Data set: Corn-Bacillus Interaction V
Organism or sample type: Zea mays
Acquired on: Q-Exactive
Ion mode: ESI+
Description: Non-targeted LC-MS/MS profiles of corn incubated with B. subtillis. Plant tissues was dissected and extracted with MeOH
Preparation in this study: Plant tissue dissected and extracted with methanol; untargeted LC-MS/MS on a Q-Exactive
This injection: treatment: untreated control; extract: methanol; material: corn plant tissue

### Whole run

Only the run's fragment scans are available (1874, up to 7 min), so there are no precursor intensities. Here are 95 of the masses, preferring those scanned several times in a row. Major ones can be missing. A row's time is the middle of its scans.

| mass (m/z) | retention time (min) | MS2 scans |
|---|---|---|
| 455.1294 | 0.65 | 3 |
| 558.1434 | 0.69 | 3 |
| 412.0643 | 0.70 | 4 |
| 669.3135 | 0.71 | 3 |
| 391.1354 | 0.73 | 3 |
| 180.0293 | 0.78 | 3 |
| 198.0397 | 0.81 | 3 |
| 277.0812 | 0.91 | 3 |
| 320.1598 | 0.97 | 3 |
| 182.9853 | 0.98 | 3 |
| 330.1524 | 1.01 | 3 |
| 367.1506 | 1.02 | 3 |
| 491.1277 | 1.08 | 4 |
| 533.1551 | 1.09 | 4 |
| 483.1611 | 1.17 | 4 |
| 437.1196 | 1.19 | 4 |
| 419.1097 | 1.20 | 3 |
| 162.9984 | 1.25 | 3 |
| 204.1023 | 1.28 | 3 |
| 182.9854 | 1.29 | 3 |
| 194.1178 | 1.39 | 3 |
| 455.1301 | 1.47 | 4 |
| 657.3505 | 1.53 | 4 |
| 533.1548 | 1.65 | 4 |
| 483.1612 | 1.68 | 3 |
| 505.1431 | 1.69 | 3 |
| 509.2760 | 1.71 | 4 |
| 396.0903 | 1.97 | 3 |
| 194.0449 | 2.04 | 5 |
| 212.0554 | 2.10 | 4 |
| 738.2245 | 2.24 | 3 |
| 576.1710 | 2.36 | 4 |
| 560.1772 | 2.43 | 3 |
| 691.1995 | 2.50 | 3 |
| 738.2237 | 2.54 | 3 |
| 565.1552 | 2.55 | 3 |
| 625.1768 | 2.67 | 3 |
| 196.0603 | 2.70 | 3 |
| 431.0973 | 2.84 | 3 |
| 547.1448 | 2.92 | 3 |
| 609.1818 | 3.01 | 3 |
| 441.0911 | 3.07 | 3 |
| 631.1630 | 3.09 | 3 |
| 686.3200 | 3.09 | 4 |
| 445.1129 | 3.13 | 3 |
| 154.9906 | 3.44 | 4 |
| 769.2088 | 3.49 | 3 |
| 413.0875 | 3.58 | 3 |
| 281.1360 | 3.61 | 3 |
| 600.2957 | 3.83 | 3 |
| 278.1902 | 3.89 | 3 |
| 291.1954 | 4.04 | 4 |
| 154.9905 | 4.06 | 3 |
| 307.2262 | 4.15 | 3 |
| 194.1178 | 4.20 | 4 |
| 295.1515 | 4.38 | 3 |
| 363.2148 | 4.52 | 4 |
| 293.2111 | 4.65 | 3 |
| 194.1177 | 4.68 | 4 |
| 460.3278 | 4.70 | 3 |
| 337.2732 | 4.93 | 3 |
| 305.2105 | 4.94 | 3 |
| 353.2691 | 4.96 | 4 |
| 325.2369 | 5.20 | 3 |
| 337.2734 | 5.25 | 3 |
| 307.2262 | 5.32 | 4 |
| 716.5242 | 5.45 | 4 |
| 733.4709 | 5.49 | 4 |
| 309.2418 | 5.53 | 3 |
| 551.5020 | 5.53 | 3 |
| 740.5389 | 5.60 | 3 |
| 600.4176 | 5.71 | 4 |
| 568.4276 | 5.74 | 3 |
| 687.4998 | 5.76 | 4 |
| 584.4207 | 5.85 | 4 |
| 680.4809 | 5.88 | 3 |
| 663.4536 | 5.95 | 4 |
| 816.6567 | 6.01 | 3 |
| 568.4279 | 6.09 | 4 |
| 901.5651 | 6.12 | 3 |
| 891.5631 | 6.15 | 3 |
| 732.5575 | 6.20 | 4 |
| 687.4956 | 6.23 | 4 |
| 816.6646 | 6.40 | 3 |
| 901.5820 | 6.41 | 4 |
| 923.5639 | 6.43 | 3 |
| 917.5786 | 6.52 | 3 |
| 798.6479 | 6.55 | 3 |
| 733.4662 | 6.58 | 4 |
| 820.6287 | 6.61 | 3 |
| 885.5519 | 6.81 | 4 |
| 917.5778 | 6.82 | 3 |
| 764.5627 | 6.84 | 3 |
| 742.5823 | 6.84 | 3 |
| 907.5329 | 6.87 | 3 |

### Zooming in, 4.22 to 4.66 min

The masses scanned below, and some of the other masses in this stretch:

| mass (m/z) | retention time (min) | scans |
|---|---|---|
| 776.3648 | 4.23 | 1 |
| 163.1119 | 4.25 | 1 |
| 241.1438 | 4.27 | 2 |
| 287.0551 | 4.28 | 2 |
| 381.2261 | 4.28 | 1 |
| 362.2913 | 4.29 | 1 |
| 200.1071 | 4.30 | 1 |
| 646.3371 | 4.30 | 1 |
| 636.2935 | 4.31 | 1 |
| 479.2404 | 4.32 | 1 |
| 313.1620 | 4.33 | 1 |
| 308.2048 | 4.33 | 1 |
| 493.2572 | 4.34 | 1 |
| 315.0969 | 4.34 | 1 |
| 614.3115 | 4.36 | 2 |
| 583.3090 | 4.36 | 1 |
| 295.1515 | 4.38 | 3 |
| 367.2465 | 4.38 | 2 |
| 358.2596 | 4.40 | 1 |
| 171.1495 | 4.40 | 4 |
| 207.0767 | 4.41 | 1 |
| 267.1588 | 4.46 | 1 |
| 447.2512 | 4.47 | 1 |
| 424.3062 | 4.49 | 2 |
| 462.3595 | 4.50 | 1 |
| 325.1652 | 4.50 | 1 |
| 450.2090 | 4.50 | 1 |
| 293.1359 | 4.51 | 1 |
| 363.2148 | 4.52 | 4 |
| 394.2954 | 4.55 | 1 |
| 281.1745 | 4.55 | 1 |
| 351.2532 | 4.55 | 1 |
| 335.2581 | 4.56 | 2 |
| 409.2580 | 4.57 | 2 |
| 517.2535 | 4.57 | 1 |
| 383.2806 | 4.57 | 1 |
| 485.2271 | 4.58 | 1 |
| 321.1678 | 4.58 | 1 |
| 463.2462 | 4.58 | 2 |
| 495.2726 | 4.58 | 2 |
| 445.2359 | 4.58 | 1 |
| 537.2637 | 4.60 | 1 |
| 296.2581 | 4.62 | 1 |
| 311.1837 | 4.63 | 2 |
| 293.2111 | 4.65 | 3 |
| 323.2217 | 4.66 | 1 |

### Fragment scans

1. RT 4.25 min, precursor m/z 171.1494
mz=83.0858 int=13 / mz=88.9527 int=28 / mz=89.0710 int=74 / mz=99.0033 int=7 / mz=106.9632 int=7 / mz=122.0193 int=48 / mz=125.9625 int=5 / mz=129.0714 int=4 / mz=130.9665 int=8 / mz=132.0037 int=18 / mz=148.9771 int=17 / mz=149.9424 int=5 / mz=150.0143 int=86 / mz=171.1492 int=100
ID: Best ion formula, uncertain: C9H19N2O+. The call may need more than this one scan. Much of the strong signal is not assigned to this ion.

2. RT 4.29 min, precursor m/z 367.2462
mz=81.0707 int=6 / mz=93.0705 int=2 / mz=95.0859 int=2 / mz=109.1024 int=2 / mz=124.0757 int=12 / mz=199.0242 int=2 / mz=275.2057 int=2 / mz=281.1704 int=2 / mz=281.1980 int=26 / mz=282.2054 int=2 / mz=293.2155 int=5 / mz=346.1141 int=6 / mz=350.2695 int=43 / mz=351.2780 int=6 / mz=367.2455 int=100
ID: Best ion formula, uncertain: C21H35O5+. A better scan would help confirm this.

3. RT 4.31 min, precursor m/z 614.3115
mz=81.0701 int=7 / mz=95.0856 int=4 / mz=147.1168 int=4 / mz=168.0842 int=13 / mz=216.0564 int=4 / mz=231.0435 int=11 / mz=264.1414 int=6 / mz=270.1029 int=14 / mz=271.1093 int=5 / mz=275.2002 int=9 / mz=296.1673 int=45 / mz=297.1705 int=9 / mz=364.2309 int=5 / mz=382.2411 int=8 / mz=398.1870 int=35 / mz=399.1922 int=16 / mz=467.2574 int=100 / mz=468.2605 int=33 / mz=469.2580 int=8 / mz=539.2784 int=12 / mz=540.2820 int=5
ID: C29H48N3O9S+; most likely C29H47N3O9S as [M+H]+. No structure assigned. Likely class: Carboxylic acids and derivatives. This ion alone may not settle the call.
Annotated peaks: 539.2784 = C27H43N2O7S+ loss of C2H5NO2 | 467.2574 = C24H39N2O5S+ loss of C5H9NO4 | 382.2411 = C21H36NO3S+ | 296.1673 = C16H26NO2S+ | 275.2002 = C18H27O2+ | 270.1029 = C18H12N3+ | 264.1414 = C15H22NOS+ | 168.0842 = C9H14NS+ | 147.1168 = C11H15+ | 95.0856 = C7H11+ | 81.0701 = C6H9+

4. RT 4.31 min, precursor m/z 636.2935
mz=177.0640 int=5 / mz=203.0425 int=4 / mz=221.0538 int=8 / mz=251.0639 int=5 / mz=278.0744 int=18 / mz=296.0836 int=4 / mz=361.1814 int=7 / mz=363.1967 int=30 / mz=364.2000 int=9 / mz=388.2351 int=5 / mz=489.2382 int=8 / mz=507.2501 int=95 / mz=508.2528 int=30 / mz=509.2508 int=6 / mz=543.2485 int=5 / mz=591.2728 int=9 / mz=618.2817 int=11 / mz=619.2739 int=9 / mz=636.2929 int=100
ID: Appears at about the same time as scan 3, and the two masses fit one molecule, C29H47N3O9S, as [M+H]+ there and [M+Na]+ here. So this ion is probably C29H47N3NaO9S+.
Annotated peaks: 636.2929 = C29H47N3NaO9S+ precursor | 618.2817 = C29H45N3NaO8S+ loss of H2O | 591.2728 = C28H44N2NaO8S+ loss of CH3NO | 543.2485 = C27H40N2NaO6S+ loss of C2H7NO3 | 507.2501 = C24H40N2NaO6S+ loss of C5H7NO3 | 221.0538 = C8H10N2NaO4+ | 203.0425 = C8H8N2NaO3+ | 177.0640 = C7H10N2NaO2+

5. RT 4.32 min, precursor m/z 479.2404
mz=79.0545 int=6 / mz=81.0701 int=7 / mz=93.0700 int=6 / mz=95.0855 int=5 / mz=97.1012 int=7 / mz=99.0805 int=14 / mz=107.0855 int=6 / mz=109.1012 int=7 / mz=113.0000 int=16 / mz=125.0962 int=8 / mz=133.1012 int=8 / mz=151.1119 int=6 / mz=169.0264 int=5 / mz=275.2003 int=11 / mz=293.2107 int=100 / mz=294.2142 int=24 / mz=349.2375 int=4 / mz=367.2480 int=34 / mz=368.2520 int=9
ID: Fragments with one fitting formula: 133.1012 C10H13+, 109.1012 C8H13+, 107.0855 C8H11+, 97.1012 C7H13+, 95.0855 C7H11+, 93.0700 C7H9+, 81.0701 C6H9+, 79.0545 C6H7+.

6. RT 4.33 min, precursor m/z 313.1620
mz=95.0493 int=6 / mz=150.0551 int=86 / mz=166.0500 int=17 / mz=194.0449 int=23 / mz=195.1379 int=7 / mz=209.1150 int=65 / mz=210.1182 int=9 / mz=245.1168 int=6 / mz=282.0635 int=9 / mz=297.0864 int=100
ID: Best ion formula, uncertain: C14H26NaO6+. This ion alone may not settle the call. Much of the strong signal is not assigned to this ion.

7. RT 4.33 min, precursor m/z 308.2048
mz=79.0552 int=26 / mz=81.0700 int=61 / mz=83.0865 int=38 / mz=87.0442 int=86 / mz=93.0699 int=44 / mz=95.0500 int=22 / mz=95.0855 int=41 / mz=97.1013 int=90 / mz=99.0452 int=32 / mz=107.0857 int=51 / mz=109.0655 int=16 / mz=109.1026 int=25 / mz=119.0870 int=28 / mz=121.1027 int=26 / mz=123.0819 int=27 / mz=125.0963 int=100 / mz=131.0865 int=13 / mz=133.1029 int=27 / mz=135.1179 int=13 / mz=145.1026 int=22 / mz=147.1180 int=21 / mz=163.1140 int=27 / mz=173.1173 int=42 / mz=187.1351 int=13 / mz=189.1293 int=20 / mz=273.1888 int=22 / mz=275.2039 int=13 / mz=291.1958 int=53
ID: Fragments with one fitting formula: 135.1179 C10H15+, 131.0865 C10H11+, 109.0655 C7H9O+, 107.0857 C8H11+, 97.1013 C7H13+, 95.0855 C7H11+, 95.0500 C6H7O+, 93.0699 C7H9+, 87.0442 C4H7O2+, 83.0865 C6H11+, 81.0700 C6H9+, 79.0552 C6H7+.

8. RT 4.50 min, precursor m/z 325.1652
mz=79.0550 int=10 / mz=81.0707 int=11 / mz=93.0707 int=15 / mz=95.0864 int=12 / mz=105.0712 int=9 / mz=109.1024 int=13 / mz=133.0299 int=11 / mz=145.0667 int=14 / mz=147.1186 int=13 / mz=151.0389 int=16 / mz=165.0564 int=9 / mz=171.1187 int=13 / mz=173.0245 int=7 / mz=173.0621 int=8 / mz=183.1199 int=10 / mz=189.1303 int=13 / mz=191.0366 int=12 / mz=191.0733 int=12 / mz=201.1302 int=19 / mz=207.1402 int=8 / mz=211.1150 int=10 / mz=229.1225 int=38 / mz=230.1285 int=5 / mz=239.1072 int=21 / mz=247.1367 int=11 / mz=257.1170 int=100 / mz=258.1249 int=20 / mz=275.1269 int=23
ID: C17H25O6+; most likely C17H24O6 as [M+H]+. No structure assigned.
Annotated peaks: 275.1269 = C16H19O4+ | 258.1249 = C16H18O3+• | 257.1170 = C16H17O3+ | 239.1072 = C16H15O2+ | 229.1225 = C15H17O2+ | 151.0389 = C8H7O3+ loss of C9H18O3 | 95.0864 = C7H11+ | 93.0707 = C7H9+ | 81.0707 = C6H9+ | 79.0550 = C6H7+

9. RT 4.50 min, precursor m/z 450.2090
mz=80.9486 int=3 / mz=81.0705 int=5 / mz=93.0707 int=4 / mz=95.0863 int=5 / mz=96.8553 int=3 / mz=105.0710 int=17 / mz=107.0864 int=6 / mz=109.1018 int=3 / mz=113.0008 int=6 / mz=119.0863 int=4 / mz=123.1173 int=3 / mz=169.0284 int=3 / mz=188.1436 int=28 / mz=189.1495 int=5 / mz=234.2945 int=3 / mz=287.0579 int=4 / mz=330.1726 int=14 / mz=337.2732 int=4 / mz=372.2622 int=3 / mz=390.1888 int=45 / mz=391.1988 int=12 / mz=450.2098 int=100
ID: Losses from the precursor: C2H4O2 to 390.1888. Fragments with one fitting formula: 123.1173 C9H15+, 119.0863 C9H11+, 109.1018 C8H13+, 107.0864 C8H11+, 95.0863 C7H11+, 93.0707 C7H9+, 81.0705 C6H9+.

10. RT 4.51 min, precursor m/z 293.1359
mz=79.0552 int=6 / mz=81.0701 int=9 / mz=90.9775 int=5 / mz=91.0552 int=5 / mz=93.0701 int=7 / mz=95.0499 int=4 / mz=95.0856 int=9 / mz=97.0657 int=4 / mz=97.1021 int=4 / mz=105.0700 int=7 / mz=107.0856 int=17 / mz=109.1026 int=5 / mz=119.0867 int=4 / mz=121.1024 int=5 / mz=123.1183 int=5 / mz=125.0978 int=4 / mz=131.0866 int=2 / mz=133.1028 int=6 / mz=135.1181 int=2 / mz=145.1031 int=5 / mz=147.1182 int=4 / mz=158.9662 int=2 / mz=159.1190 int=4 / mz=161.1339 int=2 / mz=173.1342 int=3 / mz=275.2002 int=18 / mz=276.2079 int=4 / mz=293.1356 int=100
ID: Best ion formula, uncertain: C14H22NaO5+. The call may need more than this one scan.

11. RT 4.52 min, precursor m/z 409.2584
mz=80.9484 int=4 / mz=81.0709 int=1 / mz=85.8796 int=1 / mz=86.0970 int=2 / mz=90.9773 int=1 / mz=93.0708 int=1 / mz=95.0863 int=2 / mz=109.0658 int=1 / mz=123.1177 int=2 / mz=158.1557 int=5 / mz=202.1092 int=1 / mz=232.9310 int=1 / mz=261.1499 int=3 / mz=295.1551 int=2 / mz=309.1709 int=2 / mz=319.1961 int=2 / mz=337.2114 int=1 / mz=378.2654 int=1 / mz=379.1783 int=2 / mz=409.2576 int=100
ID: Fragments with one fitting formula: 123.1177 C9H15+, 109.0658 C7H9O+, 95.0863 C7H11+, 93.0708 C7H9+, 86.0970 C5H12N+, 81.0709 C6H9+.

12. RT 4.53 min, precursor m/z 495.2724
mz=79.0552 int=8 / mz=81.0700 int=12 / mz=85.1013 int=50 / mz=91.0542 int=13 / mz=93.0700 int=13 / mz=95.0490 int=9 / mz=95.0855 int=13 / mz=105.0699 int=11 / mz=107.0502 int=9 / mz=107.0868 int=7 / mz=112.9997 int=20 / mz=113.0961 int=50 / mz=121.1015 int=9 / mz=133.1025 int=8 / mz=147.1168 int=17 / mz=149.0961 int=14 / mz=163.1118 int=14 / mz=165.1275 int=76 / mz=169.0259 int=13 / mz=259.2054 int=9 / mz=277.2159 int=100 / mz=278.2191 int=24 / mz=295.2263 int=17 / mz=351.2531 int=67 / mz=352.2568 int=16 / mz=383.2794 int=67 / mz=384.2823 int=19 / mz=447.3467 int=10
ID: Fragments with one fitting formula: 147.1168 C11H15+, 121.1015 C9H13+, 107.0502 C7H7O+, 105.0699 C8H9+, 95.0855 C7H11+, 93.0700 C7H9+, 91.0542 C7H7+, 85.1013 C6H13+, 81.0700 C6H9+, 79.0552 C6H7+.

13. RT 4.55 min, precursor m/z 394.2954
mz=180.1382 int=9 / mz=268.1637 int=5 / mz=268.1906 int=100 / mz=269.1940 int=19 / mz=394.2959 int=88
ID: Best ion formula, uncertain: C23H40NO4+. A better scan would help confirm this.
Annotated peaks: 394.2959 = C23H40NO4+ precursor | 268.1906 = C15H26NO3+ loss of C8H14O | 180.1382 = C11H18NO+

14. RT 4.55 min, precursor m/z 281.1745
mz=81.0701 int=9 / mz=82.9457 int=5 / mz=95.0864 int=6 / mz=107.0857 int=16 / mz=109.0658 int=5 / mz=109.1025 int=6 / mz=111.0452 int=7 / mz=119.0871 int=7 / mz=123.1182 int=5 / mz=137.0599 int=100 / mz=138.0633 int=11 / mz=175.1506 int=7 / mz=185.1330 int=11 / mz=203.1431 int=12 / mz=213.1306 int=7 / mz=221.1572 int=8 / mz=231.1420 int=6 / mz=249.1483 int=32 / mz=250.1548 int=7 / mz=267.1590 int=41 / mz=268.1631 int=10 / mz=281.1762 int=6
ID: C16H25O4+; most likely C16H24O4 as [M+H]+. No structure assigned.
Annotated peaks: 281.1762 = C16H25O4+ precursor | 267.1590 = C15H23O4+ loss of CH2 | 249.1483 = C15H21O3+ loss of CH4O | 203.1431 = C14H19O+ loss of C2H6O3 | 185.1330 = C14H17+ | 137.0599 = C8H9O2+ loss of C8H16O2 | 109.0658 = C7H9O+ loss of C9H16O3 | 107.0857 = C8H11+ loss of C8H14O4 | 95.0864 = C7H11+ loss of C9H14O4 | 81.0701 = C6H9+

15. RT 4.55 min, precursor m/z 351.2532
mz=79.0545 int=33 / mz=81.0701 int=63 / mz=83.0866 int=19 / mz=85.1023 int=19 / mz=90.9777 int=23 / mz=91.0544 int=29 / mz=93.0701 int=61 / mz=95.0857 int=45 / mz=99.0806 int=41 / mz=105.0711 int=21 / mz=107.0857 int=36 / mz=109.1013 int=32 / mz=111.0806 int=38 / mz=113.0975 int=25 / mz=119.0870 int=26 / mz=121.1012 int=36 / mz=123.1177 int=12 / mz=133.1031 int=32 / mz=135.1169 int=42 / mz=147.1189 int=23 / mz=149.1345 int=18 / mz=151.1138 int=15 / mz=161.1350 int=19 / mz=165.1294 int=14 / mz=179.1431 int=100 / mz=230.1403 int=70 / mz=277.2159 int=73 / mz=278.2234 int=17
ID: Fragments with one fitting formula: 135.1169 C10H15+, 123.1177 C9H15+, 121.1012 C9H13+, 109.1013 C8H13+, 107.0857 C8H11+, 95.0857 C7H11+, 93.0701 C7H9+, 91.0544 C7H7+, 85.1023 C6H13+, 83.0866 C6H11+, 81.0701 C6H9+, 79.0545 C6H7+.

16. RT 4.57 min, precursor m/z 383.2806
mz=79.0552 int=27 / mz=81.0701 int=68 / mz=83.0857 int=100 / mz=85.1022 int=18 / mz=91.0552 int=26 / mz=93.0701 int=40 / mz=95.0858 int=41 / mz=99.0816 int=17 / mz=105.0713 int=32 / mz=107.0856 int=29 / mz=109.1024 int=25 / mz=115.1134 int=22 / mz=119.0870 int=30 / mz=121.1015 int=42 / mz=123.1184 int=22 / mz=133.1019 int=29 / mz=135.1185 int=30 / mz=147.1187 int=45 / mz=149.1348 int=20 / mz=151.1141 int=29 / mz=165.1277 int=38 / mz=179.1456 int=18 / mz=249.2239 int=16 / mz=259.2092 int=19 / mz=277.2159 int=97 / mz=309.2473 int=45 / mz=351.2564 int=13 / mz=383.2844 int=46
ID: Ion formula C22H39O5+; adduct and structure open.
Annotated peaks: 277.2159 = C18H29O2+ loss of C4H10O3 | 165.1277 = C11H17O+ | 133.1019 = C10H13+ | 121.1015 = C9H13+ | 107.0856 = C8H11+ | 95.0858 = C7H11+ | 93.0701 = C7H9+ | 91.0552 = C7H7+ | 85.1022 = C6H13+ | 83.0857 = C6H11+ | 81.0701 = C6H9+ | 79.0552 = C6H7+

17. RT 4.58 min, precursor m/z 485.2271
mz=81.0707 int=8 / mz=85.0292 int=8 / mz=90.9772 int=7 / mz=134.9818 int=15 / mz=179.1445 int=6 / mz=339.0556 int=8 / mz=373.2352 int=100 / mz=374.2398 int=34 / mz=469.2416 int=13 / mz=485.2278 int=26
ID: Fragments with one fitting formula: 85.0292 C4H5O2+, 81.0707 C6H9+.

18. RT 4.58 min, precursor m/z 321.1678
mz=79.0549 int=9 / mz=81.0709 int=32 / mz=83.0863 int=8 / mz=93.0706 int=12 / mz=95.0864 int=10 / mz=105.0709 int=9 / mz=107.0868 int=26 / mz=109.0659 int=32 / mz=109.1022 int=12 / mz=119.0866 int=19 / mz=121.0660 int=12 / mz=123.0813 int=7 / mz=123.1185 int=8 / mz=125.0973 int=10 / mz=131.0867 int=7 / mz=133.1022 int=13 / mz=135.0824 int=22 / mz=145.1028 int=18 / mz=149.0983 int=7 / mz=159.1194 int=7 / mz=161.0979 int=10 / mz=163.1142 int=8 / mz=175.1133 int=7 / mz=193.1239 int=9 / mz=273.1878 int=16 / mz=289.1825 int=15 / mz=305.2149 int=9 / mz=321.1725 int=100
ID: Fragments with one fitting formula: 133.1022 C10H13+, 123.0813 C8H11O+, 119.0866 C9H11+, 109.1022 C8H13+, 109.0659 C7H9O+, 105.0709 C8H9+, 95.0864 C7H11+, 93.0706 C7H9+, 83.0863 C6H11+, 81.0709 C6H9+, 79.0549 C6H7+.

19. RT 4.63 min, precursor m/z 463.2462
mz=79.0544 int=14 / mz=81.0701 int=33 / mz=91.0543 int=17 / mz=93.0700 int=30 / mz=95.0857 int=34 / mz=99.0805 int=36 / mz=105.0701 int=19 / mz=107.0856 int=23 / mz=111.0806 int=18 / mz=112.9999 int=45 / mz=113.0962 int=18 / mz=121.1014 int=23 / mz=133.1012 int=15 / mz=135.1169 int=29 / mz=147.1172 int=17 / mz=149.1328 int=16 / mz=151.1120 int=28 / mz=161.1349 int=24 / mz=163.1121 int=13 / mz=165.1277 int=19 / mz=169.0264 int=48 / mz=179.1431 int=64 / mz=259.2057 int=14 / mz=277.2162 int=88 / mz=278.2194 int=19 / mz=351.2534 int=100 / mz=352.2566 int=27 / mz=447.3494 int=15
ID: Fragments with one fitting formula: 163.1121 C11H15O+, 149.1328 C11H17+, 147.1172 C11H15+, 135.1169 C10H15+, 133.1012 C10H13+, 121.1014 C9H13+, 107.0856 C8H11+, 105.0701 C8H9+, 95.0857 C7H11+, 93.0700 C7H9+, 91.0543 C7H7+, 81.0701 C6H9+, 79.0544 C6H7+.

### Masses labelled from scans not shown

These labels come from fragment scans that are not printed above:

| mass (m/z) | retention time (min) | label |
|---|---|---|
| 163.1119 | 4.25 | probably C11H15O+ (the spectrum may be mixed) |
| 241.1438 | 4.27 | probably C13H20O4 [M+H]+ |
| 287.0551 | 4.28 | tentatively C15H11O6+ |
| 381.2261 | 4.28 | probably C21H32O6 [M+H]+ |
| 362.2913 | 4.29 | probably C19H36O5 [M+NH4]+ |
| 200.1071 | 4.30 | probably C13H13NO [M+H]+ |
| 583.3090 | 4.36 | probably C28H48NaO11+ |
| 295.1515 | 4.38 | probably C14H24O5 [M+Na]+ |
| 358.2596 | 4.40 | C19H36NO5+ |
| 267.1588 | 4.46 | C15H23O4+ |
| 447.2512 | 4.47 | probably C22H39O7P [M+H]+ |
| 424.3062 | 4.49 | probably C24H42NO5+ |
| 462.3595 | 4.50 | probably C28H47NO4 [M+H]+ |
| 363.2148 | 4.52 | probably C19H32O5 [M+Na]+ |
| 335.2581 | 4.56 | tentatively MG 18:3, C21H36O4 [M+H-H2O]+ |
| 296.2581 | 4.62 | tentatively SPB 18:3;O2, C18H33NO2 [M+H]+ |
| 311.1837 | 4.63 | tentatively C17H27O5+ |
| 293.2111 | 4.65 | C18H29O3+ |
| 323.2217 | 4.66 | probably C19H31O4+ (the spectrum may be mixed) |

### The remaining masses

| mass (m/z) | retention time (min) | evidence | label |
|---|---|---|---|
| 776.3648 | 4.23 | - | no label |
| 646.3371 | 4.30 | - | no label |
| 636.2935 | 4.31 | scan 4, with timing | probably [M+Na]+ of the molecule that gives 614.3115 (C29H47N3O9S) |
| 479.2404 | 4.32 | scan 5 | no label |
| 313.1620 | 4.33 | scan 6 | tentatively C14H26NaO6+ (the spectrum may be mixed) |
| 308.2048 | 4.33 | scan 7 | no label |
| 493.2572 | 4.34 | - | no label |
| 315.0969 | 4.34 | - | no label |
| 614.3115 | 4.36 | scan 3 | probably C29H47N3O9S [M+H]+ |
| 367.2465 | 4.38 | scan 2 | tentatively C21H35O5+ |
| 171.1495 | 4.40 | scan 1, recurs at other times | tentatively C9H19N2O+ (the spectrum may be mixed) (perhaps background, or a peak's tail) |
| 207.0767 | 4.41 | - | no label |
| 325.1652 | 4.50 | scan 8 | probably C17H24O6 [M+H]+ |
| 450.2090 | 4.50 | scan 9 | no label |
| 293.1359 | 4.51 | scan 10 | tentatively C14H22NaO5+ |
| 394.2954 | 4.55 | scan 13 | tentatively C23H40NO4+ |
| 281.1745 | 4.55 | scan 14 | probably C16H24O4 [M+H]+ |
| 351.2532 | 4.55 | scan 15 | no label |
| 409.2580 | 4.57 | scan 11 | no label |
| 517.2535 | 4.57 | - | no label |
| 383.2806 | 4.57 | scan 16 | C22H39O5+ |
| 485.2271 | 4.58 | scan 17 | no label |
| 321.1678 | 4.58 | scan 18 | no label |
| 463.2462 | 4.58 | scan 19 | no label |
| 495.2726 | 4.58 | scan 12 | no label |
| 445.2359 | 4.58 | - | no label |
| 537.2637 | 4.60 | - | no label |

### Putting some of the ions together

- At 4.36 min, 2 masses probably come from one molecule, C29H47N3O9S: 614.3115 [M+H]+ and 636.2935 [M+Na]+.